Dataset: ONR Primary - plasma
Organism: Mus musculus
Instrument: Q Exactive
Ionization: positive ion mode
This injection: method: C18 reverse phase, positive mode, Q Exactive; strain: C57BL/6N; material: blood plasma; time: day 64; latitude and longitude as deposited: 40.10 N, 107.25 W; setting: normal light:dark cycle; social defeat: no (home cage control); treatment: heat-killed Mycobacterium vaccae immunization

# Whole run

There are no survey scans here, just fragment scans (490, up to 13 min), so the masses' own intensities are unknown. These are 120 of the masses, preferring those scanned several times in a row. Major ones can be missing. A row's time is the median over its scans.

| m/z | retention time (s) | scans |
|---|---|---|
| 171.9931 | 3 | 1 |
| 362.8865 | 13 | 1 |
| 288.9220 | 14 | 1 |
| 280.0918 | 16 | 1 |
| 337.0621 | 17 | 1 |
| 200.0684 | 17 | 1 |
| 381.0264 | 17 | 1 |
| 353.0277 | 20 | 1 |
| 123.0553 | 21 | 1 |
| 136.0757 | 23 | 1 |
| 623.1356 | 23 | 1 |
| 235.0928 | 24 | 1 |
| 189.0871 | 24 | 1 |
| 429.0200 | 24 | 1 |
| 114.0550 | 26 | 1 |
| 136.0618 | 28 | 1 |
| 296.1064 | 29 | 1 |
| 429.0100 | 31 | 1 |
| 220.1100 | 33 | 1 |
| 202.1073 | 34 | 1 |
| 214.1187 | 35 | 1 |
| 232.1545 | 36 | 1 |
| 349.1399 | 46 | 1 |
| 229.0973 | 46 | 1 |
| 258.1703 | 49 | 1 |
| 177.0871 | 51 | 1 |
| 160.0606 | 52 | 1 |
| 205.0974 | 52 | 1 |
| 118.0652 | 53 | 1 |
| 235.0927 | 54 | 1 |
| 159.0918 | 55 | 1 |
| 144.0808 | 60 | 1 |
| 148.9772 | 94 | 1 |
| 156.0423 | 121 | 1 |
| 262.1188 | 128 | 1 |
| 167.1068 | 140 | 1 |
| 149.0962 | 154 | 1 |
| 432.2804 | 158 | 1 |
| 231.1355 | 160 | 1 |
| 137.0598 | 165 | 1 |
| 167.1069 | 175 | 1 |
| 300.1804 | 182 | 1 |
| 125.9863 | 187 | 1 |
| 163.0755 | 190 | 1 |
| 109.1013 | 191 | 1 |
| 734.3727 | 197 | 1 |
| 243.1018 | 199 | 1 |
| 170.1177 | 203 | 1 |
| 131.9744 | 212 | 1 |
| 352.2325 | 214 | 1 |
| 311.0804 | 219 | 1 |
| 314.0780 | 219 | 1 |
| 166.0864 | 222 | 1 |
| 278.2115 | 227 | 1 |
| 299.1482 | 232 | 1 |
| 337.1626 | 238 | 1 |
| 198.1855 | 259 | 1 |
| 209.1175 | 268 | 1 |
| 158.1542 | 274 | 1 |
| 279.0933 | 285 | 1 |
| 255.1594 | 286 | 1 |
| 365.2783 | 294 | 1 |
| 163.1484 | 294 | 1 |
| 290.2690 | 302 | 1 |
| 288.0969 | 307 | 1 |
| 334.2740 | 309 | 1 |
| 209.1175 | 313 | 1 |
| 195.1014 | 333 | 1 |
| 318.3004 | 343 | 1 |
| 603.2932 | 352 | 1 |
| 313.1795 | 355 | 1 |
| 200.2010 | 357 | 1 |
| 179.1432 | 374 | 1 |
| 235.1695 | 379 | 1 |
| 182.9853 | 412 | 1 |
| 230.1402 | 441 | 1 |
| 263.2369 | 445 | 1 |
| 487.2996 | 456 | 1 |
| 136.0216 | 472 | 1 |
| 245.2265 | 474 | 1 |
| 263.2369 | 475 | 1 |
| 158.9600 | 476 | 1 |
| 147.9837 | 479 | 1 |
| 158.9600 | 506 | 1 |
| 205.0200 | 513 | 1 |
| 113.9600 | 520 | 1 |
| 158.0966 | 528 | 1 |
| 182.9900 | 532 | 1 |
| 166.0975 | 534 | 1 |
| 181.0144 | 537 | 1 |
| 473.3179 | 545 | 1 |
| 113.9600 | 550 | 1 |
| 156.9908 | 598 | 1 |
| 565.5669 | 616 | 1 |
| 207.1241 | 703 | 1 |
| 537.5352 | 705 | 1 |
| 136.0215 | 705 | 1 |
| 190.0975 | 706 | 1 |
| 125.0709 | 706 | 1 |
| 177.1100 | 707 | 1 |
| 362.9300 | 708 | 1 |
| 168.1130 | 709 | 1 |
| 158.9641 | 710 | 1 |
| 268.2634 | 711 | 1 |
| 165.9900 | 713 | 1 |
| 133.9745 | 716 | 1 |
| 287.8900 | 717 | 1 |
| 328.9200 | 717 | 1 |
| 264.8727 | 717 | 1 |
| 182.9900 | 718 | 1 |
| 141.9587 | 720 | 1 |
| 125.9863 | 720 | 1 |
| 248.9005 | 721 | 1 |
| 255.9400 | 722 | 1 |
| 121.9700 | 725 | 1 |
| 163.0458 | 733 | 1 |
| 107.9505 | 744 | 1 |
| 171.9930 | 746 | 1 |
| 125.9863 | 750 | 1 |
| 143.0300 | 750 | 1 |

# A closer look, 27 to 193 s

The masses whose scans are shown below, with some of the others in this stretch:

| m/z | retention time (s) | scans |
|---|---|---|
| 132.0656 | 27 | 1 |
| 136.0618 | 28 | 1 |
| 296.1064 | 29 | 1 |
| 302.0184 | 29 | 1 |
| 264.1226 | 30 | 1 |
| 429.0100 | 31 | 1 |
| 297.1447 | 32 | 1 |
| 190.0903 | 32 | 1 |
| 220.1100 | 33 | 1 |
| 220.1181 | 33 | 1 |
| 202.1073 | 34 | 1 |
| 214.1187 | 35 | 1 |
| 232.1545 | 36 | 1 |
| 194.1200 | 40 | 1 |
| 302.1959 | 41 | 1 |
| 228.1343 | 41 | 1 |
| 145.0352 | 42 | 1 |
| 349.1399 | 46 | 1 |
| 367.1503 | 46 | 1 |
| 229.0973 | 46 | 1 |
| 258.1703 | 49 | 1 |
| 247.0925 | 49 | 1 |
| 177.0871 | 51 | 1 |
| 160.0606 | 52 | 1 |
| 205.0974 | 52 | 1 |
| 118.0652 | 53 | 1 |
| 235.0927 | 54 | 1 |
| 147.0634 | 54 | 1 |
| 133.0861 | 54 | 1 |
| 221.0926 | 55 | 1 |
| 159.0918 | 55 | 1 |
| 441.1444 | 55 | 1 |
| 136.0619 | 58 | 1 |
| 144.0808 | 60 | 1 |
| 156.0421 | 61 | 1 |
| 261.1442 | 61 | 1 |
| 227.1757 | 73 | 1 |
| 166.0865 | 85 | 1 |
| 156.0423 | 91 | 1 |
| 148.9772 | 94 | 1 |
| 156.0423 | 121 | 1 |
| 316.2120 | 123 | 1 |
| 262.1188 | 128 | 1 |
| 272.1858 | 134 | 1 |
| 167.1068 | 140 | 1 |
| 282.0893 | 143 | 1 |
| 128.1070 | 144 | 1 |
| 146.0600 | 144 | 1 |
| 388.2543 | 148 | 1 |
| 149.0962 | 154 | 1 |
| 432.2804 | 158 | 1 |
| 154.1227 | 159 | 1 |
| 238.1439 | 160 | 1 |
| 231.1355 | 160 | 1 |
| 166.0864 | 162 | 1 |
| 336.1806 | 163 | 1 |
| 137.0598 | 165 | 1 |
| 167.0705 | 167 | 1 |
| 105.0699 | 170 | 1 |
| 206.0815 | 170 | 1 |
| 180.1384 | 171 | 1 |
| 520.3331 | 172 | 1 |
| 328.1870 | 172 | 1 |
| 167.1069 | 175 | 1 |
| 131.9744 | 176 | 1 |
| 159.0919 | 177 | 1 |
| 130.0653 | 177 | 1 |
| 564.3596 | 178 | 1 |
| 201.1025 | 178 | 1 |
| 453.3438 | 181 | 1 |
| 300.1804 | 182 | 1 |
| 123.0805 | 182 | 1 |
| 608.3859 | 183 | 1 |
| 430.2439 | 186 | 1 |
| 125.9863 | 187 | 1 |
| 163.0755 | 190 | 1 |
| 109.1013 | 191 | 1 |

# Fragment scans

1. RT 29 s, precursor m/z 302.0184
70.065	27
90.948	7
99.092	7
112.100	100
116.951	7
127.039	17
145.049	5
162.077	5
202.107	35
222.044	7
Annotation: Fragments with one fitting formula: 127.039 C6H7O3+, 99.092 C5H11N2+, 70.065 C4H8N+. Formula: undetermined. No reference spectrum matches.

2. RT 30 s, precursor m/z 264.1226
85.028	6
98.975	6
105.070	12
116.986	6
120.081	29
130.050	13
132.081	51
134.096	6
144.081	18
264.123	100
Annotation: Tentative composition C14H18NO4+. Estimated probability 0.68.
Assigned peaks:
  85.028 C4H5O2+
  105.070 C8H9+
  120.081 C8H10N+
  130.050 C5H8NO3+
  132.081 C9H10N+
  134.096 C9H12N+
  144.081 C10H10N+
  264.123 C14H18NO4+ (precursor)

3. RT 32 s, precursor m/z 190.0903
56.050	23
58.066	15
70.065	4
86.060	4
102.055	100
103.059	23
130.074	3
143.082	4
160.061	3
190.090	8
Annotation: [M+H]+ of C7H12N2O4; best candidate, uncertain: 2-[3-(carboxymethyl)imidazolidin-1-yl]acetic acid, O=C(O)CN1CCN(CC(=O)O)C1. Estimated probability 0.58. Likely class: Carboxylic acids and derivatives. The selected precursor is its M+1 isotope peak.

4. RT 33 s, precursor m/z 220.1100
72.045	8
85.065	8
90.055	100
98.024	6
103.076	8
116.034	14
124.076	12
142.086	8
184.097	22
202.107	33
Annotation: Fragments with one fitting formula: 142.086 C7H12NO2+, 124.076 C7H10NO+, 103.076 C5H11O2+, 98.024 C4H4NO2+, 90.055 C3H8NO2+, 85.065 C5H9O+, 72.045 C3H6NO+. Formula: undetermined. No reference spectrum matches.

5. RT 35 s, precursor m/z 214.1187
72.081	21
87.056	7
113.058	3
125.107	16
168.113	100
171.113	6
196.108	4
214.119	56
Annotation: Ion C9H16N3O3+, likely [M+H]+ of C9H15N3O3; structure open. Estimated probability 0.94. Likely class: Carboxylic acids and derivatives.
Assigned peaks:
  72.081 C4H10N+
  87.056 C3H7N2O+
  125.107 C7H13N2+
  168.113 C8H14N3O+
  171.113 C8H15N2O2+
  214.119 C9H16N3O3+ (precursor)

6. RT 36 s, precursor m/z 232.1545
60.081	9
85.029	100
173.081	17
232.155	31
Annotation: Lipid: CAR 4:0 (C11H21NO4, [M+H]+).
Assigned peaks:
  60.081 C3H10N+
  85.029 C4H5O2+
  173.081 C8H13O4+
  232.155 C11H22NO4+ (precursor)

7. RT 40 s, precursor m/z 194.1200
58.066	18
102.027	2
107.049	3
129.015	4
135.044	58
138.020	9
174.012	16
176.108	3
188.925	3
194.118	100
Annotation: Ion C11H16NO2+, likely [M+H]+ of C11H15NO2; structure open. Estimated probability 0.91.
Assigned peaks:
  58.066 C3H8N+
  107.049 C7H7O+
  135.044 C8H7O2+
  176.108 C11H14NO+
  194.118 C11H16NO2+ (precursor)
Ranked candidates for C11H15NO2 [M+H]+:
  Butyl 4-aminobenzoate, CCCCOC(=O)c1ccc(N)cc1 (0.17)
  something else (0.83)

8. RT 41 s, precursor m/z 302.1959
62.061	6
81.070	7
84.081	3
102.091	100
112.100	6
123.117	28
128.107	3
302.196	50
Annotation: [M+H]+ of C15H27NO5; best candidate, uncertain: CC1(C)CC(OC(=O)CCC(=O)O)CC(C)(C)N1CCO. Estimated probability 0.65.
Assigned peaks:
  62.061 C2H8NO+
  81.070 C6H9+
  102.091 C5H12NO+
  123.117 C9H15+
  302.196 C15H28NO5+ (precursor)
Ranked candidates for C15H27NO5 [M+H]+:
  CC1(C)CC(OC(=O)CCC(=O)O)CC(C)(C)N1CCO (0.65)
  CC1(C)CC(O)CC(C)(C)N1CCOC(=O)CCC(=O)O (0.05)
  CCON1C(C)(C)CC(OC(=O)CCC(=O)O)CC1(C)C (0.04)
  CC(O)N1C(C)(C)CC(OC(=O)CCC(=O)O)CC1(C)C (0.03)
  something else (0.23)

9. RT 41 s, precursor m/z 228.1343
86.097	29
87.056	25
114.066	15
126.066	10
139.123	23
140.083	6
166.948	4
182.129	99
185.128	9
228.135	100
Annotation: Ion C10H18N3O3+, likely [M+H]+ of C10H17N3O3; structure open. Estimated probability 0.93. Likely class: Carboxylic acids and derivatives.
Assigned peaks:
  86.097 C5H12N+
  87.056 C3H7N2O+
  114.066 C4H8N3O+
  126.066 C5H8N3O+
  139.123 C8H15N2+
  140.083 C6H10N3O+
  182.129 C9H16N3O+
  185.128 C9H17N2O2+
  228.135 C10H18N3O3+ (precursor)

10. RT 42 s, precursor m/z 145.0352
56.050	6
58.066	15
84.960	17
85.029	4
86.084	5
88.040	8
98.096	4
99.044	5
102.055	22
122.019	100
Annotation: Fragments with one fitting formula: 88.040 C3H6NO2+. Formula: undetermined. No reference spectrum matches.

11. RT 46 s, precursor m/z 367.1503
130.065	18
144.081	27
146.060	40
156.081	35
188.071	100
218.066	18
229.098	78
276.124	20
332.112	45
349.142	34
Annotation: C17H22N2O7, [M+H]+: 1-beta-D-Glucopyranosyl-L-tryptophan or an isomer (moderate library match). NC(Cc1cn(C2OC(CO)C(O)C(O)C2O)c2ccccc12)C(=O)O. Compound class: Nucleosides, nucleotides, and analogues / Nucleoside and nucleotide analogues.
Assigned peaks:
  130.065 C9H8N+
  144.081 C10H10N+
  146.060 C9H8NO+
  156.081 C11H10N+
  188.071 C11H10NO2+
  218.066 C8H12NO6+
  229.098 C13H13N2O2+
  276.124 C15H18NO4+
  332.112 C17H18NO6+

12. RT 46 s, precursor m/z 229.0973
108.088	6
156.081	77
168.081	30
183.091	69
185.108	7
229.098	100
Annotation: Ion C13H13N2O2+, likely [M+H]+ of C13H12N2O2; structure open. Estimated probability 0.93.
Assigned peaks:
  156.081 C11H10N+
  168.081 C12H10N+
  183.091 C12H11N2+
  185.108 C12H13N2+
  229.098 C13H13N2O2+ (precursor)
Ranked candidates for C13H12N2O2 [M+H]+:
  CC1=NC(C(=O)O)Cc2c1[nH]c1ccccc21 (0.33)
  2-amino-2-(3-pyridin-4-ylphenyl)acetic acid, NC(C(=O)O)c1cccc(-c2ccncc2)c1 (0.06)
  1,4,10,10a-tetrahydrophenazine-1-carboxylic acid, O=C(O)C1C=CCC2=Nc3ccccc3NC21 (0.06)
  something else (0.55)

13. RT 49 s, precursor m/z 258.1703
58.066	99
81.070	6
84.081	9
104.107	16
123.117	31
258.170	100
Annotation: Ion formula C13H24NO4+; adduct and structure open. Estimated probability 1.00.
Assigned peaks:
  58.066 C3H8N+
  81.070 C6H9+
  84.081 C5H10N+
  104.107 C5H14NO+
  123.117 C9H15+
  258.170 C13H24NO4+ (precursor)

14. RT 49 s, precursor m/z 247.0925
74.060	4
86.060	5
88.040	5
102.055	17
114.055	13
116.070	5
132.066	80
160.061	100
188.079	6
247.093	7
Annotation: Ion formula C9H15N2O6+; adduct and structure open. Estimated probability 1.00. Likely class: Carboxylic acids and derivatives.
Assigned peaks:
  86.060 C4H8NO+
  88.040 C3H6NO2+
  102.055 C4H8NO2+
  114.055 C5H8NO2+
  116.070 C5H10NO2+
  132.066 C5H10NO3+
  160.061 C6H10NO4+
  247.093 C9H15N2O6+ (precursor)
Ranked candidates:
  O=C(O)CN(CO)CCN(CC(=O)O)CC(=O)O as [M+H-H2O]+ (0.17)
  C=[N+](CCN(CC(=O)O)CC(=O)O)CC(=O)O as [M]+ (0.06)
  something else (0.77)

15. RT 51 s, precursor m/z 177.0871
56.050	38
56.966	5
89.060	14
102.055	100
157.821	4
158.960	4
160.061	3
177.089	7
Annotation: [M+H]+ of C6H12N2O4; best candidate, uncertain: Ethylenediaminediacetic acid, O=C(O)CNCCNCC(=O)O. Estimated probability 0.70. Likely class: Carboxylic acids and derivatives.
Assigned peaks:
  56.050 C3H6N+
  89.060 C4H9O2+
  102.055 C4H8NO2+
  177.089 C6H13N2O4+ (precursor)
Ranked candidates for C6H12N2O4 [M+H]+:
  Ethylenediaminediacetic acid, O=C(O)CNCCNCC(=O)O (0.70)
  2-[2-aminoethyl(carboxymethyl)amino]acetic acid, NCCN(CC(=O)O)CC(=O)O (0.11)
  something else (0.19)

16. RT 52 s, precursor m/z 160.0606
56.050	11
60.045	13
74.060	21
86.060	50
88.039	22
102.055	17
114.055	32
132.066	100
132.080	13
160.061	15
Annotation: Comes out with scan 15, and the two masses fit one molecule, C6H12N2O4, as [M+H]+ there and [M+H-NH3]+ here. So this ion is probably C6H10NO4+.
Assigned peaks:
  56.050 C3H6N+
  60.045 C2H6NO+
  74.060 C3H8NO+
  86.060 C4H8NO+
  88.039 C3H6NO2+
  102.055 C4H8NO2+
  114.055 C5H8NO2+
  132.066 C5H10NO3+
  160.061 C6H10NO4+ (precursor)

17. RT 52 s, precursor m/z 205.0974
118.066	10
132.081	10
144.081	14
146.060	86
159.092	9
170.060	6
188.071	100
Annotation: [M+H]+ of Tryptophan (C11H12N2O2); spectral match. NC(Cc1c[nH]c2ccccc12)C(=O)O The spectrum does not separate it from O=C(O)CNCc1c[nH]c2ccccc12. Compound class: Organoheterocyclic compounds / Indoles and derivatives.
Assigned peaks:
  118.066 C8H8N+
  132.081 C9H10N+
  144.081 C10H10N+
  146.060 C9H8NO+
  159.092 C10H11N2+
  170.060 C11H8NO+
  188.071 C11H10NO2+

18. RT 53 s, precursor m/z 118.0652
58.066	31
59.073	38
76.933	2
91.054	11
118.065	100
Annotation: Ion formula C8H8N+; adduct and structure open.

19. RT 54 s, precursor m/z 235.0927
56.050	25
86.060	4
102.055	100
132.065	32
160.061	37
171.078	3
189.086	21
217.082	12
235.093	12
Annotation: [M+H]+ of C8H14N2O6, probably Ethylenediaminetriacetic acid, O=C(O)CNCCN(CC(=O)O)CC(=O)O. Estimated probability 0.71. Likely class: Carboxylic acids and derivatives.
Assigned peaks:
  56.050 C3H6N+
  102.055 C4H8NO2+ from *CCNCC(=O)O
  132.065 C5H10NO3+
  160.061 C6H10NO4+ from *CCN(CC(=O)O)CC(=O)O
  189.086 C7H13N2O4+
  217.082 C8H13N2O5+
  235.093 C8H15N2O6+ (precursor)
Ranked candidates for C8H14N2O6 [M+H]+:
  Ethylenediaminetriacetic acid, O=C(O)CNCCN(CC(=O)O)CC(=O)O (0.71)
  something else (0.29)

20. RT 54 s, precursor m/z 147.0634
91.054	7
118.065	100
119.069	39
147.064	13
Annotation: Formula: undetermined. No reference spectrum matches.

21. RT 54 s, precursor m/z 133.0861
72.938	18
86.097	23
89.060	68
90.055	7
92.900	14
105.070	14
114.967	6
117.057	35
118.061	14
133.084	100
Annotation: Fragments with one fitting formula: 90.055 C3H8NO2+, 89.060 C4H9O2+. Formula: undetermined. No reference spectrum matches.

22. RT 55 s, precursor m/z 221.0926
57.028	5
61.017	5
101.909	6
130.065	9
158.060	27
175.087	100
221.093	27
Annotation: [M+H]+ of C11H12N2O3; best candidate, uncertain: Oxindolylalanine, NC(CC1C(=O)Nc2ccccc21)C(=O)O. Estimated probability 0.62.
Assigned peaks:
  130.065 C9H8N+
  158.060 C10H8NO+
  175.087 C10H11N2O+
  221.093 C11H13N2O3+ (precursor)
Ranked candidates for C11H12N2O3 [M+H]+:
  Oxindolylalanine, NC(CC1C(=O)Nc2ccccc21)C(=O)O (0.62)
  O=C(O)C1CC2c3ccccc3NOC2N1 (0.04)
  2-(3-amino-2-oxo-3,4-dihydro-1H-quinolin-4-yl)acetic acid, NC1C(=O)Nc2ccccc2C1CC(=O)O (0.04)
  O=C(O)C1CC2(O)c3ccccc3NC2N1 (0.03)
  something else (0.27)

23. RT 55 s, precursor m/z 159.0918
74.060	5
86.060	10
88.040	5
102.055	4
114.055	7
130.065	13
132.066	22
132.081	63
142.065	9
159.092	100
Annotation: Ion C10H11N2+, likely [M+H]+ of C10H10N2; structure open. Estimated probability 0.73.
Assigned peaks:
  130.065 C9H8N+
  132.081 C9H10N+
  142.065 C10H8N+
  159.092 C10H11N2+ (precursor)
Ranked candidates for C10H10N2 [M+H]+:
  1,2,3,4-tetrahydropyrrolo[2,3-b]indole, c1ccc2c3c([nH]c2c1)NCC3 (0.06)
  3-(aziridin-2-yl)-1H-indole, c1ccc2c(C3CN3)c[nH]c2c1 (0.05)
  2-(1H-indol-3-yl)ethanimine, N=CCc1c[nH]c2ccccc12 (0.04)
  something else (0.85)

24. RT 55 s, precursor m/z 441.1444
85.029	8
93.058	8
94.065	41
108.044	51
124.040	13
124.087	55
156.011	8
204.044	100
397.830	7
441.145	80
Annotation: [M+H]+ of C18H24N4O7S, probably Cc1cc(C)nc(NS(=O)(=O)c2ccc(NC3OC(CO)C(O)C(O)C3O)cc2)n1. Estimated probability 0.71. Likely class: Benzene and substituted derivatives.
Assigned peaks:
  85.029 C4H5O2+
  94.065 C6H8N+
  108.044 C6H6NO+
  124.040 C6H6NO2+
  124.087 C6H10N3+ from *Nc1nc(C)cc(C)n1
  156.011 C6H6NO2S+
  441.145 C18H25N4O7S+ (precursor)
Ranked candidates for C18H24N4O7S [M+H]+:
  Cc1cc(C)nc(NS(=O)(=O)c2ccc(NC3OC(CO)C(O)C(O)C3O)cc2)n1 (0.71)
  something else (0.29)

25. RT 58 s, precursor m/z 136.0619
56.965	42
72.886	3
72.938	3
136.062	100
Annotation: Tentative composition C5H6N5+.

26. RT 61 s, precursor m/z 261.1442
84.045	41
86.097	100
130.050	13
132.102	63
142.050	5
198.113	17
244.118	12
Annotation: C11H20N2O5, seen as [M+H]+. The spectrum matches gamma-Glutamylleucine, CC(C)CC(N=C(O)CCC(N)C(=O)O)C(=O)O (MSI level 2). No standard was run, so an isomer is possible. Compound class: Organic acids and derivatives > Carboxylic acids and derivatives.
Assigned peaks:
  84.045 C4H6NO+
  86.097 C5H12N+
  130.050 C5H8NO3+
  132.102 C6H14NO2+
  142.050 C6H8NO3+
  198.113 C10H16NO3+
  244.118 C11H18NO5+

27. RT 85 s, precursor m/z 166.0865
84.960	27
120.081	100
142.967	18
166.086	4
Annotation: Ion C9H12NO2+, likely [M+H]+ of C9H11NO2; structure open. Estimated probability 0.98.
Assigned peaks:
  120.081 C8H10N+
  166.086 C9H12NO2+ (precursor)
Ranked candidates for C9H11NO2 [M+H]+:
  Phenylalanine, NC(Cc1ccccc1)C(=O)O (0.27)
  something else (0.73)

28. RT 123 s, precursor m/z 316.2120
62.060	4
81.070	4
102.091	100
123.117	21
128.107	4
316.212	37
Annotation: Ion C16H30NO5+, likely [M+H]+ of C16H29NO5; structure open. Estimated probability 0.90. Likely class: Fatty Acyls.
Assigned peaks:
  102.091 C5H12NO+
  123.117 C9H15+
  316.212 C16H30NO5+ (precursor)
Ranked candidates for C16H29NO5 [M+H]+:
  COC(=O)CCC(=O)OCCN1C(C)(C)CC(O)CC1(C)C (0.11)
  CC1(C)CC(OC(=O)CCCC(=O)O)CC(C)(C)N1CCO (in silico) (0.03)
  COC(=O)CCC(=O)OC1CC(C)(C)N(CCO)C(C)(C)C1 (in silico) (0.03)
  something else (0.83)

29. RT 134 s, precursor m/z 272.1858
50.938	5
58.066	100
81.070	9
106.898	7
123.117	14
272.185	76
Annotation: Ion C14H26NO4+, likely [M+H]+ of C14H25NO4; structure open. Estimated probability 0.98.
Assigned peaks:
  58.066 C3H8N+
  81.070 C6H9+
  123.117 C9H15+
  272.185 C14H26NO4+ (precursor)
Ranked candidates for C14H25NO4 [M+H]+:
  CC1(C)CC(OC(=O)CCCC(=O)O)CC(C)(C)N1 (0.39)
  COC(=O)CCC(=O)OC1CC(C)(C)NC(C)(C)C1 (0.15)
  CC(CC(=O)OC1CC(C)(C)NC(C)(C)C1)C(=O)O (0.09)
  something else (0.37)

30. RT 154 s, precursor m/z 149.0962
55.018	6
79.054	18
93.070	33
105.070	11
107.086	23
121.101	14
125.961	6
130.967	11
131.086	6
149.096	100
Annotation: Ion formula C10H13O+; adduct and structure open. Estimated probability 1.00.
Assigned peaks:
  55.018 C3H3O+
  79.054 C6H7+
  93.070 C7H9+
  105.070 C8H9+
  107.086 C8H11+
  121.101 C9H13+
  131.086 C10H11+
  149.096 C10H13O+ (precursor)

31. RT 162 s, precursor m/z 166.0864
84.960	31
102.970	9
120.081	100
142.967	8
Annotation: Ion C9H12NO2+, likely [M+H]+ of C9H11NO2; structure open. Estimated probability 0.97.
Assigned peaks:
  120.081 C8H10N+
Ranked candidates for C9H11NO2 [M+H]+:
  Phenylalanine, NC(Cc1ccccc1)C(=O)O (0.49)
  something else (0.51)

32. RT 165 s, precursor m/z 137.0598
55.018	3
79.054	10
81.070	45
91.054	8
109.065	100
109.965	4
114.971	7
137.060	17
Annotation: Ion formula C8H9O2+; adduct and structure open. Estimated probability 1.00.
Assigned peaks:
  79.054 C6H7+
  81.070 C6H9+
  91.054 C7H7+
  109.065 C7H9O+
  137.060 C8H9O2+ (precursor)

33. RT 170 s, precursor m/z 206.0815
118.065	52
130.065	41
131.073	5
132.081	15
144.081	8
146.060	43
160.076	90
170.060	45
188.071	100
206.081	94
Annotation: Indolelactic acid, C11H11NO3, [M+H]+, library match (level 2). SMILES O=C(O)C(O)Cc1c[nH]c2ccccc12. Class: Organoheterocyclic compounds / Indoles and derivatives.
Assigned peaks:
  118.065 C8H8N+ from *c1c[nH]c2ccccc12
  130.065 C9H8N+ indolylmethyl (quinolinium)
  132.081 C9H10N+ from *Cc1c[nH]c2ccccc12
  144.081 C10H10N+
  146.060 C9H8NO+
  160.076 C10H10NO+
  170.060 C11H8NO+
  188.071 C11H10NO2+
  206.081 C11H12NO3+ (precursor)

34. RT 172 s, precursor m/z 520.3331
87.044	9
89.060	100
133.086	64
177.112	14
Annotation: [M+NH4]+, C22H46O12, OCCOCCOCCOCCOCCOCCOCCOCCOCCOCCOCCO, undecaethylene glycol [level 2]. Class: Organic oxygen compounds > Organooxygen compounds.
Assigned peaks:
  87.044 C4H7O2+
  89.060 C4H9O2+ from *CCOCCO
  133.086 C6H13O3+ from *CCOCCOCCO
  177.112 C8H17O4+ from *CCOCCOCCOCCO

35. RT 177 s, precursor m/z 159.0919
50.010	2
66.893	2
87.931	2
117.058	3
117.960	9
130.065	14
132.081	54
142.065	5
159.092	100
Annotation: Ion formula C10H11N2+; adduct and structure open. Estimated probability 1.00.
Assigned peaks:
  130.065 C9H8N+
  132.081 C9H10N+
  142.065 C10H8N+
  159.092 C10H11N2+ (precursor)

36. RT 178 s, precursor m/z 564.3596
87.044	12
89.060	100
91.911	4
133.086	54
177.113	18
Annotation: Best structure, with high confidence: dodecaethylene glycol, OCCOCCOCCOCCOCCOCCOCCOCCOCCOCCOCCOCCO (C24H50O13, [M+NH4]+). Estimated probability 0.96. Likely class: Organooxygen compounds.
Assigned peaks:
  87.044 C4H7O2+
  89.060 C4H9O2+ from *CCOCCO
  133.086 C6H13O3+ from *CCOCCOCCO
  177.113 C8H17O4+ from *CCOCCOCCOCCO
Ranked candidates for C24H50O13 [M+NH4]+:
  dodecaethylene glycol, OCCOCCOCCOCCOCCOCCOCCOCCOCCOCCOCCOCCO (0.96)
  something else (0.04)

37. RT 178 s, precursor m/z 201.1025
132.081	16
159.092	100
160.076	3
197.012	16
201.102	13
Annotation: Ion formula C12H13N2O+; adduct and structure open. Estimated probability 0.99.
Assigned peaks:
  132.081 C9H10N+
  159.092 C10H11N2+
  201.102 C12H13N2O+ (precursor)
Ranked candidates for C12H12N2O [M+H]+:
  1-(2,4-dihydro-1H-pyrrolo[2,3-b]indol-3-yl)ethanone, CC(=O)N1CCc2c1[nH]c1ccccc21 (0.14)
  N-(5-aminonaphthalen-1-yl)acetamide, CC(=O)Nc1cccc2c(N)cccc12 (0.08)
  something else (0.78)

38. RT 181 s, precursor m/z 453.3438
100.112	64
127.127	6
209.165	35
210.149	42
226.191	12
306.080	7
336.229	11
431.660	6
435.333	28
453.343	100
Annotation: Ion formula C24H45N4O4+; adduct and structure open. Estimated probability 1.00. Likely class: Lactams.
Assigned peaks:
  100.112 C6H14N+
  209.165 C12H21N2O+
  210.149 C12H20NO2+
  226.191 C12H24N3O+
  336.229 C18H30N3O3+
  435.333 C24H43N4O3+
  453.343 C24H45N4O4+ (precursor)

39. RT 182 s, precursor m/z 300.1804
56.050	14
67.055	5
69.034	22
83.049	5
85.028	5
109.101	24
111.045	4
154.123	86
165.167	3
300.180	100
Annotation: Ion formula C15H26NO5+; adduct and structure open. Estimated probability 1.00.
Assigned peaks:
  56.050 C3H6N+
  67.055 C5H7+
  69.034 C4H5O+
  83.049 C5H7O+
  85.028 C4H5O2+
  109.101 C8H13+
  111.045 C6H7O2+
  154.123 C9H16NO+
  300.180 C15H26NO5+ (precursor)

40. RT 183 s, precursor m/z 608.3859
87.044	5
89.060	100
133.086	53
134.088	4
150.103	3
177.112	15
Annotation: Level 3: C26H54O14 | [M+NH4]+ | HO-PEG13-OH or isomer | OCCOCCOCCOCCOCCOCCOCCOCCOCCOCCOCCOCCOCCO.
Assigned peaks:
  87.044 C4H7O2+
  89.060 C4H9O2+
  133.086 C6H13O3+
  177.112 C8H17O4+

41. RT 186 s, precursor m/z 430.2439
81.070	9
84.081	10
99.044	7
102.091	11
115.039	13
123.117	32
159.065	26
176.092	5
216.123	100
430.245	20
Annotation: Ion formula C21H36NO8+; adduct and structure open. Estimated probability 0.99. Likely class: Carboxylic acids and derivatives.
Assigned peaks:
  81.070 C6H9+
  84.081 C5H10N+
  99.044 C5H7O2+
  102.091 C5H12NO+
  115.039 C5H7O3+
  123.117 C9H15+
  159.065 C7H11O4+
  176.092 C7H14NO4+
  216.123 C10H18NO4+
  430.245 C21H36NO8+ (precursor)

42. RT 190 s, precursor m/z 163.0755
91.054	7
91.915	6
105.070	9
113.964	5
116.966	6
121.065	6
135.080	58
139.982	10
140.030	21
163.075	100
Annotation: Ion C10H11O2+, likely [M+H]+ of C10H10O2; structure open. Estimated probability 0.95.
Assigned peaks:
  91.054 C7H7+
  105.070 C8H9+
  121.065 C8H9O+
  135.080 C9H11O+
  163.075 C10H11O2+ (precursor)
Ranked candidates for C10H10O2 [M+H]+:
  Safrole, C=CCc1ccc2c(c1)OCO2 (0.10)
  2-(4-methoxy-3-methylphenyl)ethenone, COc1ccc(C=C=O)cc1C (0.03)
  something else (0.87)

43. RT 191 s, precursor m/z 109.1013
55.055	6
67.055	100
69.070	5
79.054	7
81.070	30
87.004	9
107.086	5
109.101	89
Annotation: Ion formula C8H13+; adduct and structure open. Estimated probability 1.00.
Assigned peaks:
  55.055 C4H7+
  67.055 C5H7+
  69.070 C5H9+
  79.054 C6H7+
  81.070 C6H9+
  109.101 C8H13+ (precursor)

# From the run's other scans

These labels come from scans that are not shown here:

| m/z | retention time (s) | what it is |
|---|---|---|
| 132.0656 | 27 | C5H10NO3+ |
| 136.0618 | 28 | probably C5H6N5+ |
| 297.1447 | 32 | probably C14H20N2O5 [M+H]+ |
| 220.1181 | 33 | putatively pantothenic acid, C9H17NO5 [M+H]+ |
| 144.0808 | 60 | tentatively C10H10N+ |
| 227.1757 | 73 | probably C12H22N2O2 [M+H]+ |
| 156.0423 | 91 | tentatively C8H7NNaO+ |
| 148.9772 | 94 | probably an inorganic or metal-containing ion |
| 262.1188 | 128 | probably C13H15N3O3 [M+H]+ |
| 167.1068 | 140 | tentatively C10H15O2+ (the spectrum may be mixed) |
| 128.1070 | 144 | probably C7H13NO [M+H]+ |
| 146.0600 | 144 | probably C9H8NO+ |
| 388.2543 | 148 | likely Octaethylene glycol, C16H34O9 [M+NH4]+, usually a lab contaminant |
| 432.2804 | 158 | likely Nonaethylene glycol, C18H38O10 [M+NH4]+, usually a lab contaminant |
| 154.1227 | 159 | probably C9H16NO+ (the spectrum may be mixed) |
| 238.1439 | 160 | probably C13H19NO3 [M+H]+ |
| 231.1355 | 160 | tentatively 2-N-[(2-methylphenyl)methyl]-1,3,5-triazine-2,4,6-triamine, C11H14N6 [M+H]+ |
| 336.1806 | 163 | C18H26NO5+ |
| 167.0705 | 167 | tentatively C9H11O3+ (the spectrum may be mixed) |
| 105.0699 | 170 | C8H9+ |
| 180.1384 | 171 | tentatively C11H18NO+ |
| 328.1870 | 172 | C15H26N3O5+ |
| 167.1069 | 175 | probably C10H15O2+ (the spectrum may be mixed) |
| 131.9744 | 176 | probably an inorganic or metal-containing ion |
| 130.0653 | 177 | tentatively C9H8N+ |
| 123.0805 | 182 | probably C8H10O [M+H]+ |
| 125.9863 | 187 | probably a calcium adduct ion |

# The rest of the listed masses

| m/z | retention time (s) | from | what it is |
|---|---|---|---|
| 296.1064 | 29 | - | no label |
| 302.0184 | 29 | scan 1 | no label |
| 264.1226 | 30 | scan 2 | tentatively C14H18NO4+ |
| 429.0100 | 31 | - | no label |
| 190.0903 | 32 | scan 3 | perhaps an isotope peak of C7H13N2O4+ |
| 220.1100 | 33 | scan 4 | no label |
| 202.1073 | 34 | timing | probably [M+H-H2O]+ of the molecule that gives 220.1181 (putatively pantothenic acid) |
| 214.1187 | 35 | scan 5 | probably C9H15N3O3 [M+H]+ |
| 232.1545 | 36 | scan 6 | CAR 4:0, C11H21NO4 [M+H]+ |
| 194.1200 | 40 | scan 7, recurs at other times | probably C11H15NO2 [M+H]+ (perhaps background, or a peak's tail) |
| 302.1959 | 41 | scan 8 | tentatively CC1(C)CC(OC(=O)CCC(=O)O)CC(C)(C)N1CCO, C15H27NO5 [M+H]+, usually a lab contaminant |
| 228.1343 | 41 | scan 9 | probably C10H17N3O3 [M+H]+ |
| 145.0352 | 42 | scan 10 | no label |
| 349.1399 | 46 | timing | probably [M+H-H2O]+ of the molecule that gives 367.1503 (tentatively 1-beta-D-Glucopyranosyl-L-tryptophan or an isomer) |
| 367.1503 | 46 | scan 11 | tentatively 1-beta-D-Glucopyranosyl-L-tryptophan or an isomer, C17H22N2O7 [M+H]+ |
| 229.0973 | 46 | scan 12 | probably C13H12N2O2 [M+H]+ |
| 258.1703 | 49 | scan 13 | C13H24NO4+ |
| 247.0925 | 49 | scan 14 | C9H15N2O6+ |
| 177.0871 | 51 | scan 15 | tentatively Ethylenediaminediacetic acid, C6H12N2O4 [M+H]+ |
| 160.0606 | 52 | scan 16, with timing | probably [M+H-NH3]+ of the molecule that gives 177.0871 (tentatively Ethylenediaminediacetic acid) |
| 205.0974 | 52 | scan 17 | putatively Tryptophan or an isomer, C11H12N2O2 [M+H]+ |
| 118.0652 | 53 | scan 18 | probably C8H8N+ |
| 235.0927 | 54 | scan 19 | likely Ethylenediaminetriacetic acid, C8H14N2O6 [M+H]+ |
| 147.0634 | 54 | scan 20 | no label |
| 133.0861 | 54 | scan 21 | no label |
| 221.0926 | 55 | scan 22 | tentatively Oxindolylalanine, C11H12N2O3 [M+H]+ |
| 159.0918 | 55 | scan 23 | probably C10H10N2 [M+H]+ |
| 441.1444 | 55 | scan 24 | likely Cc1cc(C)nc(NS(=O)(=O)c2ccc(NC3OC(CO)C(O)C(O)C3O)cc2)n1, C18H24N4O7S [M+H]+ |
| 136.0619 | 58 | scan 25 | tentatively C5H6N5+ |
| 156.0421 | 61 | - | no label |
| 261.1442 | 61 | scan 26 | putatively gamma-Glutamylleucine or an isomer, C11H20N2O5 [M+H]+ |
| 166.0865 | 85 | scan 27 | probably C9H11NO2 [M+H]+ |
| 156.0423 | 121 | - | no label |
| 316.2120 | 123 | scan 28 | probably C16H29NO5 [M+H]+ |
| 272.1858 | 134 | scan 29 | probably C14H25NO4 [M+H]+ |
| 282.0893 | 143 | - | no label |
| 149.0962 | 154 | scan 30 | C10H13O+ |
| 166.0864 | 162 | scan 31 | probably C9H11NO2 [M+H]+ |
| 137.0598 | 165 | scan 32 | C8H9O2+ |
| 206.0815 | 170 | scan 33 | putatively Indolelactic acid, C11H11NO3 [M+H]+ |
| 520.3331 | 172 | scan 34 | putatively undecaethylene glycol, C22H46O12 [M+NH4]+, usually a lab contaminant |
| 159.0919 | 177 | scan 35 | C10H11N2+ |
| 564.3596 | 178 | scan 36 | dodecaethylene glycol, C24H50O13 [M+NH4]+, usually a lab contaminant |
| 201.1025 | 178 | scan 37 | C12H13N2O+ |
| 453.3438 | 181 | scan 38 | C24H45N4O4+ |
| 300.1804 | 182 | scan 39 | C15H26NO5+ |
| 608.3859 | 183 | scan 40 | tentatively HO-PEG13-OH or an isomer, C26H54O14 [M+NH4]+, usually a lab contaminant |
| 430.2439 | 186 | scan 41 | C21H36NO8+ |
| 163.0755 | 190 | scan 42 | probably C10H10O2 [M+H]+ |
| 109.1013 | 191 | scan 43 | C8H13+ |

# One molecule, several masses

- At 33 s, 2 masses probably come from one molecule, putatively pantothenic acid (C9H17NO5): 220.1181 [M+H]+ and 202.1073 [M+H-H2O]+.
- At 46 s, 2 masses probably come from one molecule, tentatively 1-beta-D-Glucopyranosyl-L-tryptophan or an isomer (C17H22N2O7): 367.1503 [M+H]+ and 349.1399 [M+H-H2O]+.
- At 51 s, 2 masses probably come from one molecule, tentatively Ethylenediaminediacetic acid (C6H12N2O4): 177.0871 [M+H]+ and 160.0606 [M+H-NH3]+.